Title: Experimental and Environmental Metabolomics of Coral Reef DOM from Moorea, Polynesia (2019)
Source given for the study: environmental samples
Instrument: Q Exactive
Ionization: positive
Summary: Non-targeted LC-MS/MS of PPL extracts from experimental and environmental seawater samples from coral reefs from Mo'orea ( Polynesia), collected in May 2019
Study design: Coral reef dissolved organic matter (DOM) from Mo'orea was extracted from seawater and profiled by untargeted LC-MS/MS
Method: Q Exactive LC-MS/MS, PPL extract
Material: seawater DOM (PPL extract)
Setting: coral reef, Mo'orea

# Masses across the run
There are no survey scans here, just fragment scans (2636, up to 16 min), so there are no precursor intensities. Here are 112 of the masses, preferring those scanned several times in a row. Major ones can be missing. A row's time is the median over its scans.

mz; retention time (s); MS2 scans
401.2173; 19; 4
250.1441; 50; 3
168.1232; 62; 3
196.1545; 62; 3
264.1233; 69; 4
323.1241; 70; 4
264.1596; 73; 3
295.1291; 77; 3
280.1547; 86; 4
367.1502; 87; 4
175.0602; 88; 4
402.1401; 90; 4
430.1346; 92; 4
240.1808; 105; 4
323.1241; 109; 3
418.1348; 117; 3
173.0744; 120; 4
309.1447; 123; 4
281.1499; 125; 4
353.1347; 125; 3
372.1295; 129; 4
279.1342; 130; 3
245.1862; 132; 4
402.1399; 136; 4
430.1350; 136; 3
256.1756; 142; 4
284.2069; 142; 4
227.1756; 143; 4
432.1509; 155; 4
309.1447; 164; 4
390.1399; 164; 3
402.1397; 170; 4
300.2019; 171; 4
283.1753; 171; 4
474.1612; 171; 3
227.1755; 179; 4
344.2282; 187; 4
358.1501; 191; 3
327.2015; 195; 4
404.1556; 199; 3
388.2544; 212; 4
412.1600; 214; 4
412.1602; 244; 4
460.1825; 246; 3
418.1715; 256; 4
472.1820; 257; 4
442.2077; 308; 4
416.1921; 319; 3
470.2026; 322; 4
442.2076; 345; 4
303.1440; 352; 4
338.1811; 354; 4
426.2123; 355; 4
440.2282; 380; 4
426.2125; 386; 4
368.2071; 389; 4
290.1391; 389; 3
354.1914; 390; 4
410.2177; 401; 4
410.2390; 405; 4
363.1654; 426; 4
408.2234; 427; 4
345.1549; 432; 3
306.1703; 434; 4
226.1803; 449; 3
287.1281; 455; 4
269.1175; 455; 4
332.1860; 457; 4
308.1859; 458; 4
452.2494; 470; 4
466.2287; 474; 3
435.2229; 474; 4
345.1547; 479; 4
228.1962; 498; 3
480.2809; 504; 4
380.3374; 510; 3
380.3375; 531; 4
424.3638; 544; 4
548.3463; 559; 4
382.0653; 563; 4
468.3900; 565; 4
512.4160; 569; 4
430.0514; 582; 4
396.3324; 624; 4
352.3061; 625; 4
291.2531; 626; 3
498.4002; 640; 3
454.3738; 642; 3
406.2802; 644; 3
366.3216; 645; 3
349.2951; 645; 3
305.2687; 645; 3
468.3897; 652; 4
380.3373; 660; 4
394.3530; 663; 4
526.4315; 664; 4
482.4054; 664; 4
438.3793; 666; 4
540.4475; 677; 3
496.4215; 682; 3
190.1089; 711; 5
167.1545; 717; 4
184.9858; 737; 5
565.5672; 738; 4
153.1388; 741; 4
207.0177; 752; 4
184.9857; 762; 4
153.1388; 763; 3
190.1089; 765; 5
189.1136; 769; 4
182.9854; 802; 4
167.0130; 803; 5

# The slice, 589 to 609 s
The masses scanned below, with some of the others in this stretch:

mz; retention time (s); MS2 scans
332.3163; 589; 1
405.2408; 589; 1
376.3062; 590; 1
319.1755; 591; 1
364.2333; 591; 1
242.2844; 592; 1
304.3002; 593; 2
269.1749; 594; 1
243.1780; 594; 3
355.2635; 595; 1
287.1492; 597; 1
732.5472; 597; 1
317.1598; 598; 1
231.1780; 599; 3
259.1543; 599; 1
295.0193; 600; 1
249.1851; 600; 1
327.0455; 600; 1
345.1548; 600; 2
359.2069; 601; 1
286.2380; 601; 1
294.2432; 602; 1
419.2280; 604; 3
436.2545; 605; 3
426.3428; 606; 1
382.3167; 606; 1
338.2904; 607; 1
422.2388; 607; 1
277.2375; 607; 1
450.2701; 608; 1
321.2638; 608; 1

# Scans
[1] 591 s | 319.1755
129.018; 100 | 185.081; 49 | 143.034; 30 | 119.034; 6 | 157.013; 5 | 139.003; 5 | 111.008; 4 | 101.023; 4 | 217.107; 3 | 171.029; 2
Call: Ion C15H27O7+, likely [M+H]+ of C15H26O7; structure open. (p = 1.00).
Chance of each structure for C15H26O7 [M+H]+: 0.12 CCCCOC(=O)CC(O)(CC(=O)OCCCC)C(=O)OC (in silico); 0.07 CCCCOC(=O)CC(O)(CC(=O)OC)C(=O)OCCCC (in silico); 0.03 CCCCOC(CC(=O)OC)(CC(=O)OCCC)C(=O)OC; 0.78 not listed
Peak assignments: 111.008 C5H3O3+; 119.034 C4H7O4+; 129.018 C5H5O4+; 143.034 C6H7O4+; 157.013 C6H5O5+; 185.081 C9H13O4+

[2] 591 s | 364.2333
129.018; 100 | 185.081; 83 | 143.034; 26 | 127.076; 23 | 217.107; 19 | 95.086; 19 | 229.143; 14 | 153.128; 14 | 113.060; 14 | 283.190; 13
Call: Ion C17H34NO7+, likely [M+NH4]+ of C17H30O7; structure open. (p = 0.99).
Peak assignments: 95.086 C7H11+; 113.060 C6H9O2+; 127.076 C7H11O2+; 129.018 C5H5O4+; 143.034 C6H7O4+; 153.128 C10H17O+; 185.081 C9H13O4+; 217.107 C10H17O5+; 229.143 C12H21O4+; 283.190 C16H27O4+

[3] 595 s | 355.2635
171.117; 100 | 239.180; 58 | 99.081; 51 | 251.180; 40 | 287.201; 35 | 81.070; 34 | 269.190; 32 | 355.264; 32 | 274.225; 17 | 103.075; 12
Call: Composition C24H35O2+; not identified further. (p = 1.00).
Peak assignments: 81.070 C6H9+; 99.081 C6H11O+; 103.075 C5H11O2+; 171.117 C13H15+; 239.180 C18H23+; 251.180 C19H23+; 269.190 C19H25O+ (C5H10O lost); 287.201 C19H27O2+ (C5H8 lost); 355.264 C24H35O2+ (precursor)

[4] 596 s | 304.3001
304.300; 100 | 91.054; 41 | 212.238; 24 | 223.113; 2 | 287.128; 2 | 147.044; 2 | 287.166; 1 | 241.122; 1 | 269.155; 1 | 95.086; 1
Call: [M]+ of C21H38N: Benzododecinium, CCCCCCCCCCCC[N+](C)(C)Cc1ccccc1, or an isomer much like it. (p = 0.96). Class: Benzene and substituted derivatives.
Peak assignments: 91.054 C7H7+; 212.238 C14H30N+ (C7H8 lost); 304.300 C21H38N+ (precursor)

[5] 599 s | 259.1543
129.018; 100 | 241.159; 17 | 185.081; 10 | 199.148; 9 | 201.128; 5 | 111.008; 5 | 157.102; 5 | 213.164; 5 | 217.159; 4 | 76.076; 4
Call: Ion C13H23O5+, likely [M+H]+ of C13H22O5; structure open. (p = 0.92).
Chance of each structure for C13H22O5 [M+H]+: 0.06 dibutyl 2-acetylpropanedioate, CCCCOC(=O)C(C(C)=O)C(=O)OCCCC; 0.04 dibutyl 3-oxopentanedioate, CCCCOC(=O)CC(=O)CC(=O)OCCCC; 0.90 not listed
Peak assignments: 111.008 C5H3O3+; 129.018 C5H5O4+; 157.102 C12H13+; 185.081 C9H13O4+ (C4H10O lost)

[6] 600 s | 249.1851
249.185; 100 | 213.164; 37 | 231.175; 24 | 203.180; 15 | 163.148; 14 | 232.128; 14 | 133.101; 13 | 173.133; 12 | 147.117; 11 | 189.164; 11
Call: Composition C16H25O2+; not identified further. (p = 1.00).
Peak assignments: 133.101 C10H13+; 147.117 C11H15+; 163.148 C12H19+ (C4H6O2 lost); 173.133 C13H17+ (C3H8O2 lost); 189.164 C14H21+ (C2H4O2 lost); 203.180 C15H23+ (CH2O2 lost); 213.164 C16H21+ (2 H2O lost); 231.175 C16H23O+ (H2O lost); 249.185 C16H25O2+ (precursor)

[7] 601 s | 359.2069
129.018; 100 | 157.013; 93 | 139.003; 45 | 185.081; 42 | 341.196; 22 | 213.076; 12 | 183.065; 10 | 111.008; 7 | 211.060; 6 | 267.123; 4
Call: Composition C18H31O7+; not identified further. (p = 1.00). Class: Carboxylic acids and derivatives.
Peak assignments: 111.008 C5H3O3+; 129.018 C5H5O4+; 157.013 C6H5O5+; 183.065 C9H11O4+; 185.081 C9H13O4+; 213.076 C10H13O5+; 341.196 C18H29O6+ (H2O lost)

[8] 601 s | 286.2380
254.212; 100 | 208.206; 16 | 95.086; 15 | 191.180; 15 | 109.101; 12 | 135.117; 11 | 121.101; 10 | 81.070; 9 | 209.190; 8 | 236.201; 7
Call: Composition C16H32NO3+; not identified further. (p = 1.00).
Peak assignments: 81.070 C6H9+; 95.086 C7H11+; 109.101 C8H13+; 121.101 C9H13+; 135.117 C10H15+; 191.180 C14H23+; 208.206 C14H26N+ (C2H6O3 lost); 209.190 C14H25O+ (C2H7NO2 lost); 236.201 C15H26NO+; 254.212 C15H28NO2+ (CH4O lost)

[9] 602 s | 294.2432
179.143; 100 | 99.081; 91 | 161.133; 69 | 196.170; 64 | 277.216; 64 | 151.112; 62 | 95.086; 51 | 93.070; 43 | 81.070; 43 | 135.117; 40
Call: Composition C18H32NO2+; not identified further. (p = 0.91).
Peak assignments: 81.070 C6H9+; 93.070 C7H9+; 95.086 C7H11+; 99.081 C6H11O+; 135.117 C10H15+; 151.112 C10H15O+; 161.133 C12H17+; 179.143 C12H19O+; 196.170 C12H22NO+ (C6H10O lost); 277.216 C18H29O2+ (NH3 lost)

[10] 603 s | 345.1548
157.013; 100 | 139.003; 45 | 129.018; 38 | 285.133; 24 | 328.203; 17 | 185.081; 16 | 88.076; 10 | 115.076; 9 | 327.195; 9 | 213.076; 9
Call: Composition C16H25O8+; not identified further. (p = 1.00).
Peak assignments: 115.076 C6H11O2+; 129.018 C5H5O4+; 157.013 C6H5O5+; 185.081 C9H13O4+; 213.076 C10H13O5+; 285.133 C14H21O6+ (C2H4O2 lost)

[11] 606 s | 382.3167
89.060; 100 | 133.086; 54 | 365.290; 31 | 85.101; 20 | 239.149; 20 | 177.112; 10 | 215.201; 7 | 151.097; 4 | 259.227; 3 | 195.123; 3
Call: Ion C19H44NO6+, likely [M+NH4]+ of C19H40O6; structure open. (p = 1.00). Class: Organooxygen compounds.
Peak assignments: 85.101 C6H13+; 89.060 C4H9O2+; 133.086 C6H13O3+; 177.112 C8H17O4+; 239.149 C10H23O6+; 365.290 C19H41O6+ (NH3 lost)

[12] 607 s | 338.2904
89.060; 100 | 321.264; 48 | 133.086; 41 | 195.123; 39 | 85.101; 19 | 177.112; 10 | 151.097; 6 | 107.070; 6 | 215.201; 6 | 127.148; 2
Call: Ion C17H40NO5+, likely [M+NH4]+ of C17H36O5; structure open. (p = 1.00). Class: Organooxygen compounds.
Chance of each structure for C17H36O5 [M+NH4]+: 0.34 2-[2-[2-(2-nonoxyethoxy)ethoxy]ethoxy]ethanol, CCCCCCCCCOCCOCCOCCOCCO; 0.06 2-[2-[2-[2-(7-methyloctoxy)ethoxy]ethoxy]ethoxy]ethanol, CC(C)CCCCCCOCCOCCOCCOCCO; 0.60 not listed
Peak assignments: 85.101 C6H13+; 107.070 C4H11O3+; 151.097 C6H15O4+; 195.123 C8H19O5+; 321.264 C17H37O5+ (NH3 lost)

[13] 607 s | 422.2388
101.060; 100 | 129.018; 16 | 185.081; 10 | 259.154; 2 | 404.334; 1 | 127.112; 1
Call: Ion C19H36NO9+, likely [M+NH4]+ of C19H32O9; structure open. (p = 0.78).
Peak assignments: 101.060 C5H9O2+; 129.018 C5H5O4+; 185.081 C9H13O4+

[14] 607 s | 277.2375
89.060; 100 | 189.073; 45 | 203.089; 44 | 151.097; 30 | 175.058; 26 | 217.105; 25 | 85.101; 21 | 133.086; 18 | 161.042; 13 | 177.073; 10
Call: Ion C15H33O4+, likely [M+H]+ of C15H32O4; structure open. (p = 0.97).
Chance of each structure for C15H32O4 [M+H]+: 0.15 2-[2-(2-nonoxyethoxy)ethoxy]ethanol, CCCCCCCCCOCCOCCOCCO; 0.85 not listed
Peak assignments: 85.101 C6H13+; 151.097 C6H15O4+

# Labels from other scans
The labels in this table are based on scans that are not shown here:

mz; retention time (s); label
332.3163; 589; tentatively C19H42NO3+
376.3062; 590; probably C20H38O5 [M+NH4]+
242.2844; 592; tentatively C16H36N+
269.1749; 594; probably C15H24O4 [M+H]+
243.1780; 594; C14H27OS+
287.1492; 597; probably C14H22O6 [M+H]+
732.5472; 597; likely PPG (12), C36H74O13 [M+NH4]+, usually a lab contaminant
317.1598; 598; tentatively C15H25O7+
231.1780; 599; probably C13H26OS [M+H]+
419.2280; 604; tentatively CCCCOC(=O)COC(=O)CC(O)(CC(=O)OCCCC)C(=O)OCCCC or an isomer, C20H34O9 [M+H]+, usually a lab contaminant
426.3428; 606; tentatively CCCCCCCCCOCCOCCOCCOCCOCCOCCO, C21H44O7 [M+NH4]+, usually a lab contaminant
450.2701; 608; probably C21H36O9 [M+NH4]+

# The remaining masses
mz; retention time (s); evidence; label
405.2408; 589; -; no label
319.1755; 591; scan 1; probably C15H26O7 [M+H]+
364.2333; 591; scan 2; probably C17H30O7 [M+NH4]+
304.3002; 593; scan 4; Benzododecinium or an isomer, C21H38N [M]+, usually a lab contaminant
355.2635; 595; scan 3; C24H35O2+
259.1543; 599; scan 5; probably C13H22O5 [M+H]+
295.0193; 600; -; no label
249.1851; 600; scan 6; C16H25O2+
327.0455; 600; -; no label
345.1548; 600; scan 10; C16H25O8+
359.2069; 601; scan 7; C18H31O7+
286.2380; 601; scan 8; C16H32NO3+
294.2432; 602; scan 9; C18H32NO2+
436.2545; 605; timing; probably [M+NH4]+ of the molecule that gives 419.2280 (C20H34O9), usually a lab contaminant
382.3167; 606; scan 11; probably C19H40O6 [M+NH4]+
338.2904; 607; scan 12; probably C17H36O5 [M+NH4]+
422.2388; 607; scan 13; probably C19H32O9 [M+NH4]+
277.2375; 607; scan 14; probably C15H32O4 [M+H]+
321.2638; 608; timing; probably [M+H]+ of the molecule that gives 338.2904 (C17H36O5)

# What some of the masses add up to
- At 604 s, 2 masses probably come from one molecule, tentatively CCCCOC(=O)COC(=O)CC(O)(CC(=O)OCCCC)C(=O)OCCCC or an isomer (C20H34O9), usually a lab contaminant: 419.2280 [M+H]+ and 436.2545 [M+NH4]+.
- At 607 s, 2 masses probably come from one molecule, C17H36O5: 338.2904 [M+NH4]+ and 321.2638 [M+H]+.